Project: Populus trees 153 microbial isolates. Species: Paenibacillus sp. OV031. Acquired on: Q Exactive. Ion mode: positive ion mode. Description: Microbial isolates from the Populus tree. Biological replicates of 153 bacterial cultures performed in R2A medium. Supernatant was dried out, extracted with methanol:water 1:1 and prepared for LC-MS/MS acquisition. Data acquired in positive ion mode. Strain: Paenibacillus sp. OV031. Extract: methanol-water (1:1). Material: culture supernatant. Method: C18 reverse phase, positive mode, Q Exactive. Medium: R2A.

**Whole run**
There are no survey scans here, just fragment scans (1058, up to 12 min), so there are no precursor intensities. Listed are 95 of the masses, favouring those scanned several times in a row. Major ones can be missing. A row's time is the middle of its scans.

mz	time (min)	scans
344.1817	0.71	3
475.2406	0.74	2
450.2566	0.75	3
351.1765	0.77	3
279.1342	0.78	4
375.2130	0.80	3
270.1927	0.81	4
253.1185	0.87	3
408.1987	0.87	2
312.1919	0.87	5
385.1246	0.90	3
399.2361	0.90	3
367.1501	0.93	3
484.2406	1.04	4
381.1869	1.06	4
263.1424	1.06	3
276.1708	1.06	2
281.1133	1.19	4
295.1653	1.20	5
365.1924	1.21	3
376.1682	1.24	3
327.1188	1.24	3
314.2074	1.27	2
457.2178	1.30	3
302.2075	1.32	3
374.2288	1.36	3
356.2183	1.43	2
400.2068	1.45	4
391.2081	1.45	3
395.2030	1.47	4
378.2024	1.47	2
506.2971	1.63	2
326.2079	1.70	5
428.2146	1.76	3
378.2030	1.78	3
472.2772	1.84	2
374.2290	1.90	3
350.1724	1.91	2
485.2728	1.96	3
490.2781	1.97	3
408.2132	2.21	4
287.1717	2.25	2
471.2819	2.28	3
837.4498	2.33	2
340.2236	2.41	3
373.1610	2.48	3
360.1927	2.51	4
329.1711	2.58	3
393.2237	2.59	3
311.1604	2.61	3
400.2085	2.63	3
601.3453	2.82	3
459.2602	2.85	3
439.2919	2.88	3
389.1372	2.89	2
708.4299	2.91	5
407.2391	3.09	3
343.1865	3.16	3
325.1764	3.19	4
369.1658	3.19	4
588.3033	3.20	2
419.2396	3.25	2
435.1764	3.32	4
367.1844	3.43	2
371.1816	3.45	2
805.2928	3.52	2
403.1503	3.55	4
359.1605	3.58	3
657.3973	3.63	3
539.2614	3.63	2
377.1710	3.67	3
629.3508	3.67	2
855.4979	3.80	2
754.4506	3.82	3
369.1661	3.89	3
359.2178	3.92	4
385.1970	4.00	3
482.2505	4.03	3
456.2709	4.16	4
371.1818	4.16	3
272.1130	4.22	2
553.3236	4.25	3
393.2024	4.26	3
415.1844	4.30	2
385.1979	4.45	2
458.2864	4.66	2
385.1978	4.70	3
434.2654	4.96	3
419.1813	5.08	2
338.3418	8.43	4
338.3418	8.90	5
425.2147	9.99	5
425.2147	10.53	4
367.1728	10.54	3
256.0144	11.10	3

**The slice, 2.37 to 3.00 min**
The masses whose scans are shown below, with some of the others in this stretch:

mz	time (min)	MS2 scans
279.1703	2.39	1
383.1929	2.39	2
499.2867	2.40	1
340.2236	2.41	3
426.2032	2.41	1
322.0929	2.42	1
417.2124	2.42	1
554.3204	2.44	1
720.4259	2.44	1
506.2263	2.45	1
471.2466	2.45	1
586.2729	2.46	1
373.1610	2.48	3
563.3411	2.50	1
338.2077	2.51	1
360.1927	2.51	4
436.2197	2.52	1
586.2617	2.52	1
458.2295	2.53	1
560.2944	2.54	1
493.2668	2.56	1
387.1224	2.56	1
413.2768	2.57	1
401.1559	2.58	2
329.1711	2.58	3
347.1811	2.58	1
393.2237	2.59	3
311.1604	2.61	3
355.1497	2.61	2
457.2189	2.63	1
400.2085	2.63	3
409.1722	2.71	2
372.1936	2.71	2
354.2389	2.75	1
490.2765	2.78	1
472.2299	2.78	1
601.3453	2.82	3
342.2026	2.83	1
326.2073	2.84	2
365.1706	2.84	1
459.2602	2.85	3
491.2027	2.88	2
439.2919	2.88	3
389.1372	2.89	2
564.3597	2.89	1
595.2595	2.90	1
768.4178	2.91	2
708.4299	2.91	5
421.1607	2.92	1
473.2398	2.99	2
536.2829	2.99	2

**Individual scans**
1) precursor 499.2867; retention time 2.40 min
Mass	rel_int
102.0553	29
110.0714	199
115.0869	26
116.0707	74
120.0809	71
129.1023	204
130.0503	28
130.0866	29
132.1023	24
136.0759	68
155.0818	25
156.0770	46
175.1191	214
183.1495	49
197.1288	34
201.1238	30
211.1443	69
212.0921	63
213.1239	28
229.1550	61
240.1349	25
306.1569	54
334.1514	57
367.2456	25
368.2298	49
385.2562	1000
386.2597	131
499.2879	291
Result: Best ion formula, uncertain: C22H39N6O7+. Confidence 0.55.
Assigned peaks:
  499.2879: C22H39N6O7+ precursor
  385.2562: C17H33N6O4+
  368.2298: C17H30N5O4+
  306.1569: C14H20N5O3+
  229.1550: C11H21N2O3+
  212.0921: C10H14NO4+
  211.1443: C11H19N2O2+
  183.1495: C10H19N2O+
  175.1191: C6H15N4O2+
  156.0770: C6H10N3O2+
  136.0759: C8H10NO+
  116.0707: C5H10NO2+
  110.0714: C5H8N3+

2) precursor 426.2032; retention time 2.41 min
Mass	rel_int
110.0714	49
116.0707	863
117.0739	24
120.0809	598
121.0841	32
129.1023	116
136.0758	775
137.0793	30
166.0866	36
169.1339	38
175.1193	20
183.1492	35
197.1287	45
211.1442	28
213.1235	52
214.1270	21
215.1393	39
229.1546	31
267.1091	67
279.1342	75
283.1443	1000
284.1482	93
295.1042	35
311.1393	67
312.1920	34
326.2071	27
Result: Likely Phe-Tyr-Pro, NC(Cc1ccccc1)C(=O)NC(Cc1ccc(O)cc1)C(=O)N1CCCC1C(=O)O or a close isomer (C23H27N3O5, [M+H]+). Confidence 0.73. Class: Carboxylic acids and derivatives.
Assigned peaks:
  311.1393: C18H19N2O3+
  283.1443: C17H19N2O2+
  279.1342: C14H19N2O4+
  213.1235: C10H17N2O3+
  197.1287: C10H17N2O2+
  136.0758: C8H10NO+
  116.0707: C5H10NO2+
  110.0714: C5H8N3+

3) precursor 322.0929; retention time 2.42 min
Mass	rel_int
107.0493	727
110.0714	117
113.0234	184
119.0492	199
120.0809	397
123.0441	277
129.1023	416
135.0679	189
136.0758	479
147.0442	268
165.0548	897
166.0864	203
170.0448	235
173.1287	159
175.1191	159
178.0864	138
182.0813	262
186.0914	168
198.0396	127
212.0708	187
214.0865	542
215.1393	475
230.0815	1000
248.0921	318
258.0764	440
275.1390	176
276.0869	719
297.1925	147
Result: C15H16NO7+; most likely C15H15NO7 as [M+H]+. No structure assigned. Confidence 0.87. Class: Carboxylic acids and derivatives.
Assigned peaks:
  276.0869: C14H14NO5+ loss of CH2O2
  258.0764: C14H12NO4+ loss of CH2O2 + H2O
  248.0921: C13H14NO4+ loss of C2H2O3
  230.0815: C13H12NO3+ loss of C2H4O4
  214.0865: C13H12NO2+
  212.0708: C13H10NO2+
  198.0396: C8H8NO5+
  186.0914: C12H12NO+
  182.0813: C9H12NO3+
  178.0864: C10H12NO2+
  170.0448: C7H8NO4+
  166.0864: C9H12NO2+
  165.0548: C9H9O3+
  147.0442: C9H7O2+
  136.0758: C8H10NO+
  135.0679: C8H9NO+•
  123.0441: C7H7O2+
  119.0492: C8H7O+
  113.0234: C5H5O3+
  107.0493: C7H7O+

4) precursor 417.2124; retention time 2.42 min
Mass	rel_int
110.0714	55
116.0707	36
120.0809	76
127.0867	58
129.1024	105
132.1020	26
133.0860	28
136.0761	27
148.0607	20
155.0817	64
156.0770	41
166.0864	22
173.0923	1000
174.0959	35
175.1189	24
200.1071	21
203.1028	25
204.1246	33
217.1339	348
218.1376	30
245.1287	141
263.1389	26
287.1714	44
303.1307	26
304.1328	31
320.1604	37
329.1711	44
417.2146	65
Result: Tentatively O=C(O)CNC(=O)C1CCCN1C(=O)C(Cc1ccccc1)NC(=O)C1CCCN1 or a related isomer (C21H28N4O5, [M+H]+). Confidence 0.51.
Assigned peaks:
  417.2146: C21H29N4O5+ precursor
  287.1714: C12H23N4O4+
  245.1287: C14H17N2O2+
  217.1339: C13H17N2O+
  173.0923: C7H13N2O3+
  156.0770: C6H10N3O2+
  155.0817: C7H11N2O2+
  127.0867: C6H11N2O+
  110.0714: C5H8N3+

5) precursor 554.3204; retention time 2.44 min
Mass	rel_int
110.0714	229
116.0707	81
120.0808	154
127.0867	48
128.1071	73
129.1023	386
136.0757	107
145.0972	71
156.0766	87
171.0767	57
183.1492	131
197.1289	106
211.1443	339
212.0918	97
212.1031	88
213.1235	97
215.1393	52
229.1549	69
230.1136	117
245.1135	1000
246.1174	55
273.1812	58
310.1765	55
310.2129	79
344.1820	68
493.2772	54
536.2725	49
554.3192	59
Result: Fragments with one fitting formula: 171.0767 C7H11N2O3+, 156.0766 C6H10N3O2+, 145.0972 C6H13N2O2+, 136.0757 C8H10NO+, 128.1071 C7H14NO+, 116.0707 C5H10NO2+, 110.0714 C5H8N3+. Often a marker: 110.0714 (histidine immonium); isomers are possible.

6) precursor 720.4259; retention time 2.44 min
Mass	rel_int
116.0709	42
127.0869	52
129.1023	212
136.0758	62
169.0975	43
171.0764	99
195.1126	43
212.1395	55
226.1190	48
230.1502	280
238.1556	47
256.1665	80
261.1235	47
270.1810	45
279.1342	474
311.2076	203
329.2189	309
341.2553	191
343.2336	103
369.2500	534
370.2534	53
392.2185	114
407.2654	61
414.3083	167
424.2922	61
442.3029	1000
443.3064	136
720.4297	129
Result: Tentatively CCC(C)C(NC(=O)C(NC(=O)C(CCCCN)NC(=O)C(N)C(C)O)C(C)C)C(=O)N1CCCC1C(=O)NC(Cc1ccc(O)cc1)C(=O)O or a related isomer (C35H57N7O9, [M+H]+). Confidence 0.50.
Assigned peaks:
  720.4297: C35H58N7O9+ precursor
  414.3083: C20H40N5O4+
  343.2336: C16H31N4O4+
  341.2553: C17H33N4O3+
  329.2189: C15H29N4O4+
  279.1342: C14H19N2O4+
  270.1810: C13H24N3O3+
  261.1235: C14H17N2O3+
  256.1665: C12H22N3O3+
  238.1556: C12H20N3O2+
  230.1502: C10H20N3O3+
  226.1190: C10H16N3O3+
  212.1395: C10H18N3O2+
  195.1126: C10H15N2O2+
  171.0764: C7H11N2O3+
  169.0975: C8H13N2O2+
  136.0758: C8H10NO+
  127.0869: C6H11N2O+
  116.0709: C5H10NO2+

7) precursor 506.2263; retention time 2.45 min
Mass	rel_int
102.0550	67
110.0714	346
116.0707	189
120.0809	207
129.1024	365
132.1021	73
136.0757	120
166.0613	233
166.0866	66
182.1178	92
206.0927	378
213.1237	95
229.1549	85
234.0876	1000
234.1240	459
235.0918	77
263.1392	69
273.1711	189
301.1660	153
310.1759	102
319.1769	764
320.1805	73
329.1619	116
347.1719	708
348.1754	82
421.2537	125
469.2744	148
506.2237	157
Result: C23H32N5O8+; most likely C23H31N5O8 as [M+H]+. No structure assigned. A better scan would help confirm this. Confidence 0.71.
Assigned peaks:
  506.2237: C23H32N5O8+ precursor
  347.1719: C17H23N4O4+
  329.1619: C17H21N4O3+
  319.1769: C16H23N4O3+
  310.1759: C15H24N3O4+
  273.1711: C15H21N4O+
  263.1392: C14H19N2O3+
  234.1240: C12H16N3O2+
  234.0876: C11H12N3O3+
  229.1549: C11H21N2O3+
  213.1237: C10H17N2O3+
  206.0927: C10H12N3O2+
  182.1178: C10H16NO2+
  166.0866: C9H12NO2+
  166.0613: C7H8N3O2+
  136.0757: C8H10NO+
  132.1021: C6H14NO2+
  116.0707: C5H10NO2+
  110.0714: C5H8N3+
  102.0550: C4H8NO2+

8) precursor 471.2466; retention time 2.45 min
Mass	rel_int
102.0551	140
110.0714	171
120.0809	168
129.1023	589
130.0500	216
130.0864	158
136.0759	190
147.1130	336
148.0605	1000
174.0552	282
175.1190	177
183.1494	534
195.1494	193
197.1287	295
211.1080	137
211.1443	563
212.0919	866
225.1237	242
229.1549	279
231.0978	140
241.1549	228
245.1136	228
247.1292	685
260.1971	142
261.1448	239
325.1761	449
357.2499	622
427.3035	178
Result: C21H35N4O8+; most likely C21H34N4O8 as [M+H]+. No structure assigned. Confidence 0.75.
Assigned peaks:
  357.2499: C17H33N4O4+
  325.1761: C16H25N2O5+
  261.1448: C11H21N2O5+
  260.1971: C12H26N3O3+
  247.1292: C10H19N2O5+
  245.1136: C10H17N2O5+
  241.1549: C12H21N2O3+
  231.0978: C9H15N2O5+
  229.1549: C11H21N2O3+
  225.1237: C11H17N2O3+
  212.0919: C10H14NO4+
  211.1443: C11H19N2O2+
  211.1080: C10H15N2O3+
  197.1287: C10H17N2O2+
  195.1494: C11H19N2O+
  183.1494: C10H19N2O+
  175.1190: C6H15N4O2+
  174.0552: C10H8NO2+
  148.0605: C5H10NO4+
  147.1130: C6H15N2O2+
  136.0759: C8H10NO+
  130.0864: C6H12NO2+
  130.0500: C5H8NO3+
  110.0714: C5H8N3+
  102.0551: C4H8NO2+

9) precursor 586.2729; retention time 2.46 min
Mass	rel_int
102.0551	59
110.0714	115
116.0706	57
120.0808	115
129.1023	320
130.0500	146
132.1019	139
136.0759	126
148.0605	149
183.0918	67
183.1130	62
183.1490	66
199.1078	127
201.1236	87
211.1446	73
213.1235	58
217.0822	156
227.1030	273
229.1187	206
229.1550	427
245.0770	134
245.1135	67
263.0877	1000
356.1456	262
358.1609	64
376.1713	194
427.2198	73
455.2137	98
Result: Fragments with one fitting formula: 136.0759 C8H10NO+, 132.1019 C6H14NO2+, 130.0500 C5H8NO3+, 116.0706 C5H10NO2+, 110.0714 C5H8N3+, 102.0551 C4H8NO2+. Ranked ion formulas (unconfirmed): C25H40N5O11+, score 0.21.

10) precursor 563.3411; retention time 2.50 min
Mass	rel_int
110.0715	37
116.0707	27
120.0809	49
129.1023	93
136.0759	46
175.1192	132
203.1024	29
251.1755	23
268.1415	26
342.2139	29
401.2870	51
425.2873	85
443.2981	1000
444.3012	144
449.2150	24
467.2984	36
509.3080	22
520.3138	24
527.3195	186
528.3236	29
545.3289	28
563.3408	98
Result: Neutral losses: 2 H2O to 527.3195.

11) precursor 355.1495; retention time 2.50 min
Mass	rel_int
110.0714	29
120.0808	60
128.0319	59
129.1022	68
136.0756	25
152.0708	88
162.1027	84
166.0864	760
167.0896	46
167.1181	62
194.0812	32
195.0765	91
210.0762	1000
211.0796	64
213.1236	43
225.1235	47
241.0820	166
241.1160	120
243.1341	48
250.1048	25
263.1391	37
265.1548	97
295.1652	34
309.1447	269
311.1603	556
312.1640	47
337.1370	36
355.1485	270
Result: C16H23N2O7+; most likely C16H22N2O7 as [M+H]+. No structure assigned. Confidence 0.89. Class: Carboxylic acids and derivatives.
Assigned peaks:
  355.1485: C16H23N2O7+ precursor
  311.1603: C15H23N2O5+ loss of CO2
  309.1447: C15H21N2O5+ loss of CH2O2
  265.1548: C14H21N2O3+ loss of C2H2O4
  243.1341: C11H19N2O4+
  241.0820: C10H13N2O5+
  225.1235: C11H17N2O3+
  213.1236: C10H17N2O3+
  210.0762: C10H12NO4+
  195.0765: C9H11N2O3+
  167.1181: C9H15N2O+
  166.0864: C9H12NO2+
  152.0708: C8H10NO2+

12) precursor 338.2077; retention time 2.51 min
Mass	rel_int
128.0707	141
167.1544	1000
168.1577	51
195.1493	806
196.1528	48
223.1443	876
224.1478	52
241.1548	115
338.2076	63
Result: C17H28N3O4+; most likely C17H27N3O4 as [M+H]+. No structure assigned. Confidence 0.89. Class: Carboxylic acids and derivatives.
Assigned peaks:
  338.2076: C17H28N3O4+ precursor
  241.1548: C12H21N2O3+ loss of C5H7NO
  223.1443: C12H19N2O2+
  195.1493: C11H19N2O+
  167.1544: C10H19N2+
  128.0707: C6H10NO2+

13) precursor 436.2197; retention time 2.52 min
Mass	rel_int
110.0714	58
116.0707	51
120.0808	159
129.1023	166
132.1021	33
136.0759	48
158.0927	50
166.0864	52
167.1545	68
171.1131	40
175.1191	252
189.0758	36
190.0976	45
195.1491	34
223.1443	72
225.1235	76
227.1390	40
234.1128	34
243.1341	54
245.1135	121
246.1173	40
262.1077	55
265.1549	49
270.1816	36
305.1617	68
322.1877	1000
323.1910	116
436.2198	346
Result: Best ion formula, uncertain: C20H30N5O6+. Confidence 0.77.
Assigned peaks:
  436.2198: C20H30N5O6+ precursor
  322.1877: C15H24N5O3+
  305.1617: C15H21N4O3+
  265.1549: C14H21N2O3+
  262.1077: C14H16NO4+
  245.1135: C10H17N2O5+
  243.1341: C11H19N2O4+
  225.1235: C11H17N2O3+
  223.1443: C12H19N2O2+
  190.0976: C10H12N3O+
  175.1191: C6H15N4O2+
  167.1545: C10H19N2+
  166.0864: C9H12NO2+
  158.0927: C6H12N3O2+
  136.0759: C8H10NO+
  116.0707: C5H10NO2+
  110.0714: C5H8N3+

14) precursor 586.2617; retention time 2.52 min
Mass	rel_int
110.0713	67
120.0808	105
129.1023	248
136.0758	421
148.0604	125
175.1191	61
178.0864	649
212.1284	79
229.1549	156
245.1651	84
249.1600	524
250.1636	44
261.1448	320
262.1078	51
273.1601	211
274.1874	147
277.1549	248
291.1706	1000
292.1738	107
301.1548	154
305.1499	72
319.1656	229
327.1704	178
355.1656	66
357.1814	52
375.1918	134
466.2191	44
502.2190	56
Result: Best ion formula, uncertain: C26H40N3O12+. Confidence 0.55.
Assigned peaks:
  502.2190: C25H32N3O8+
  466.2191: C22H32N3O8+
  375.1918: C20H27N2O5+
  357.1814: C20H25N2O4+
  327.1704: C19H23N2O3+
  319.1656: C17H23N2O4+
  305.1499: C16H21N2O4+
  301.1548: C17H21N2O3+
  291.1706: C16H23N2O3+
  277.1549: C15H21N2O3+
  273.1601: C16H21N2O2+
  262.1078: C14H16NO4+
  261.1448: C11H21N2O5+
  249.1600: C14H21N2O2+
  245.1651: C15H21N2O+
  229.1549: C11H21N2O3+
  212.1284: C11H18NO3+
  178.0864: C10H12NO2+
  148.0604: C5H10NO4+
  136.0758: C8H10NO+
  110.0713: C5H8N3+

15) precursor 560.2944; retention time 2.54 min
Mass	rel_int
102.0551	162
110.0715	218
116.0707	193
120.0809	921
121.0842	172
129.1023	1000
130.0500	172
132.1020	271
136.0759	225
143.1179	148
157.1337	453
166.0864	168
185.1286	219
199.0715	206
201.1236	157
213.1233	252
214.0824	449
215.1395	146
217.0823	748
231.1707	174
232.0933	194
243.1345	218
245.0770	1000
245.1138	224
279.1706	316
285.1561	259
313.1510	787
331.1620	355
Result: Fragments with one fitting formula: 157.1337 C8H17N2O+, 143.1179 C7H15N2O+, 136.0759 C8H10NO+, 132.1020 C6H14NO2+, 130.0500 C5H8NO3+, 116.0707 C5H10NO2+, 110.0715 C5H8N3+, 102.0551 C4H8NO2+. Often a marker: 136.0759 (tyrosine immonium), 110.0715 (histidine immonium); isomers are possible.

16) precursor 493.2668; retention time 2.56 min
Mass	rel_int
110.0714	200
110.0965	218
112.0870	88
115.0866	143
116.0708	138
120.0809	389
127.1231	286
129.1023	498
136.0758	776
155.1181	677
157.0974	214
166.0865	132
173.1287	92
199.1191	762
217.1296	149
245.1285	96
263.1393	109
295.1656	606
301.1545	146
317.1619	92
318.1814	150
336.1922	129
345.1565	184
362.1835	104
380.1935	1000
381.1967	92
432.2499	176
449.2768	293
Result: Neutral losses: CO2 to 449.2768. Fragments with one fitting formula: 173.1287 C8H17N2O2+, 157.0974 C7H13N2O2+, 155.1181 C8H15N2O+, 136.0758 C8H10NO+, 127.1231 C7H15N2+, 116.0708 C5H10NO2+, 115.0866 C5H11N2O+, 112.0870 C5H10N3+, 110.0965 C7H12N+, 110.0714 C5H8N3+. Often a marker: 136.0758 (tyrosine immonium), 110.0714 (histidine immonium); isomers are possible. Ranked ion formulas (unconfirmed): C24H37N4O7+, score 0.10.

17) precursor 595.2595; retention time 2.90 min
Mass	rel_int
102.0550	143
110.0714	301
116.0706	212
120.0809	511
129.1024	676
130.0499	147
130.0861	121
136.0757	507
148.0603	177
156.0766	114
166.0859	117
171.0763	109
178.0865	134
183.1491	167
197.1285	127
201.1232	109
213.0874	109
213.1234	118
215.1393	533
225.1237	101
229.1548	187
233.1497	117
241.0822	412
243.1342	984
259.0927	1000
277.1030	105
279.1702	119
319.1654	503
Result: Fragments with one fitting formula: 171.0763 C7H11N2O3+, 156.0766 C6H10N3O2+, 136.0757 C8H10NO+, 130.0861 C6H12NO2+, 130.0499 C5H8NO3+, 116.0706 C5H10NO2+, 110.0714 C5H8N3+, 102.0550 C4H8NO2+. Often a marker: 136.0757 (tyrosine immonium), 110.0714 (histidine immonium); isomers are possible.

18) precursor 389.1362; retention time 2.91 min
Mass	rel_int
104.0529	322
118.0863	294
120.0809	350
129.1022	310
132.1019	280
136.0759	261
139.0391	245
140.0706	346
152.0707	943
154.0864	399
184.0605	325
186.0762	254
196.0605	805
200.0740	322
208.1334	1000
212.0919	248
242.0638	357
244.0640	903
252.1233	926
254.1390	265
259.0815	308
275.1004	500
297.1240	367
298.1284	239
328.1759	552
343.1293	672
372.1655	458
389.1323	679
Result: Fragments with one fitting formula: 154.0864 C8H12NO2+, 152.0707 C8H10NO2+, 140.0706 C7H10NO2+, 139.0391 C7H7O3+, 136.0759 C8H10NO+, 132.1019 C6H14NO2+, 118.0863 C5H12NO2+. Often a marker: 136.0759 (tyrosine immonium); isomers are possible.

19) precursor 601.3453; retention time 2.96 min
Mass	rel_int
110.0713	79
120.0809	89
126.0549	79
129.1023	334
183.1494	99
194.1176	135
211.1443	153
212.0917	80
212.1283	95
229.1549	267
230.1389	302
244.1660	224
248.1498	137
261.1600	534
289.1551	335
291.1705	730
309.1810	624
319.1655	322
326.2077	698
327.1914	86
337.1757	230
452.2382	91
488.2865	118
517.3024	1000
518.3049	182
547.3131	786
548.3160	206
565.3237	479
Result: C28H49N4O10+; most likely C28H48N4O10 as [M+H]+. No structure assigned. Confidence 0.72.
Assigned peaks:
  565.3237: C28H45N4O8+ loss of 2 H2O
  547.3131: C28H43N4O7+ loss of 3 H2O
  488.2865: C24H42NO9+
  452.2382: C22H34N3O7+
  337.1757: C17H25N2O5+
  327.1914: C16H27N2O5+
  326.2077: C16H28N3O4+
  319.1655: C17H23N2O4+
  309.1810: C16H25N2O4+
  291.1705: C16H23N2O3+
  289.1551: C16H21N2O3+
  261.1600: C15H21N2O2+
  248.1498: C11H22NO5+
  244.1660: C11H22N3O3+
  230.1389: C11H20NO4+
  229.1549: C11H21N2O3+
  212.1283: C11H18NO3+
  212.0917: C10H14NO4+
  211.1443: C11H19N2O2+
  194.1176: C11H16NO2+
  183.1494: C10H19N2O+
  126.0549: C6H8NO2+
  110.0713: C5H8N3+

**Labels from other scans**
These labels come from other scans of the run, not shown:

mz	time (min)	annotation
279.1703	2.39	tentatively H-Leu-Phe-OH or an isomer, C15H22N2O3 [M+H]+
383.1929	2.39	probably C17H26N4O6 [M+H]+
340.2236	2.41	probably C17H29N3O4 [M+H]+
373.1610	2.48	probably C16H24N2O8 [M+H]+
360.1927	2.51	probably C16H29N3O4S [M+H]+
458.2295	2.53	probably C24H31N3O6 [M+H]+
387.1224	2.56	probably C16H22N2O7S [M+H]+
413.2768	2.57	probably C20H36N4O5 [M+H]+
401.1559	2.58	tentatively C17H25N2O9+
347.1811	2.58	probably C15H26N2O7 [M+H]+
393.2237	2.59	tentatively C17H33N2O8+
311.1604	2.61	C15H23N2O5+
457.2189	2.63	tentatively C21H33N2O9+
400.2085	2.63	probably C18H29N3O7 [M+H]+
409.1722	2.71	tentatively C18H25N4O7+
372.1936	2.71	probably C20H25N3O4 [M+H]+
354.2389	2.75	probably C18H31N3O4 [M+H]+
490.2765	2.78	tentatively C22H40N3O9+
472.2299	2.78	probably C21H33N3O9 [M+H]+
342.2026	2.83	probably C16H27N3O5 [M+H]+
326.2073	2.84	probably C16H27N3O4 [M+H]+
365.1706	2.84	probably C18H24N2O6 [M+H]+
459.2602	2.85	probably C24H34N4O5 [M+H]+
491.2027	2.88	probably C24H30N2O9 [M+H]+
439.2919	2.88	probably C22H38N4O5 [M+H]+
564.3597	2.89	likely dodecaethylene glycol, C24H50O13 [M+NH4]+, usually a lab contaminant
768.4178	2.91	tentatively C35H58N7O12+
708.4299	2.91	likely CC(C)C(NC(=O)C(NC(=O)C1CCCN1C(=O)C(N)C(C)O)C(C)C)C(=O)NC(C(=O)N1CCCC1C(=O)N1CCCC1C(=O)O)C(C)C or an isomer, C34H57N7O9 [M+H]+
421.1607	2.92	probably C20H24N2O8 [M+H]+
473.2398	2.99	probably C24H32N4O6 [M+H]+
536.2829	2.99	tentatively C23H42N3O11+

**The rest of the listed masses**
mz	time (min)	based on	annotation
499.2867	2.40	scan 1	tentatively C22H39N6O7+
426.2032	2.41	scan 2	likely Phe-Tyr-Pro or an isomer, C23H27N3O5 [M+H]+
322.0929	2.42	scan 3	probably C15H15NO7 [M+H]+
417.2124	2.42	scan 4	tentatively O=C(O)CNC(=O)C1CCCN1C(=O)C(Cc1ccccc1)NC(=O)C1CCCN1 or an isomer, C21H28N4O5 [M+H]+
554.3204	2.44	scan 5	unassigned
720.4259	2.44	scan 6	tentatively CCC(C)C(NC(=O)C(NC(=O)C(CCCCN)NC(=O)C(N)C(C)O)C(C)C)C(=O)N1CCCC1C(=O)NC(Cc1ccc(O)cc1)C(=O)O or an isomer, C35H57N7O9 [M+H]+
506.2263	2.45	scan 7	probably C23H31N5O8 [M+H]+
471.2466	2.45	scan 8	probably C21H34N4O8 [M+H]+
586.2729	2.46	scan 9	unassigned
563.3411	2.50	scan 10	unassigned
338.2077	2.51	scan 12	probably C17H27N3O4 [M+H]+
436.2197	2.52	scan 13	tentatively C20H30N5O6+
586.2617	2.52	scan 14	tentatively C26H40N3O12+
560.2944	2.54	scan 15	unassigned
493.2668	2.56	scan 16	unassigned
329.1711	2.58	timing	probably [M+H-H2O]+ of the molecule that gives 347.1811 (C15H26N2O7)
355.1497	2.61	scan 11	probably C16H22N2O7 [M+H]+
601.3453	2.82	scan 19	probably C28H48N4O10 [M+H]+
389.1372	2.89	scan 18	unassigned
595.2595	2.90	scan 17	unassigned

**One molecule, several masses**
- At 2.58 min, 2 masses probably come from one molecule, C15H26N2O7: 347.1811 [M+H]+ and 329.1711 [M+H-H2O]+.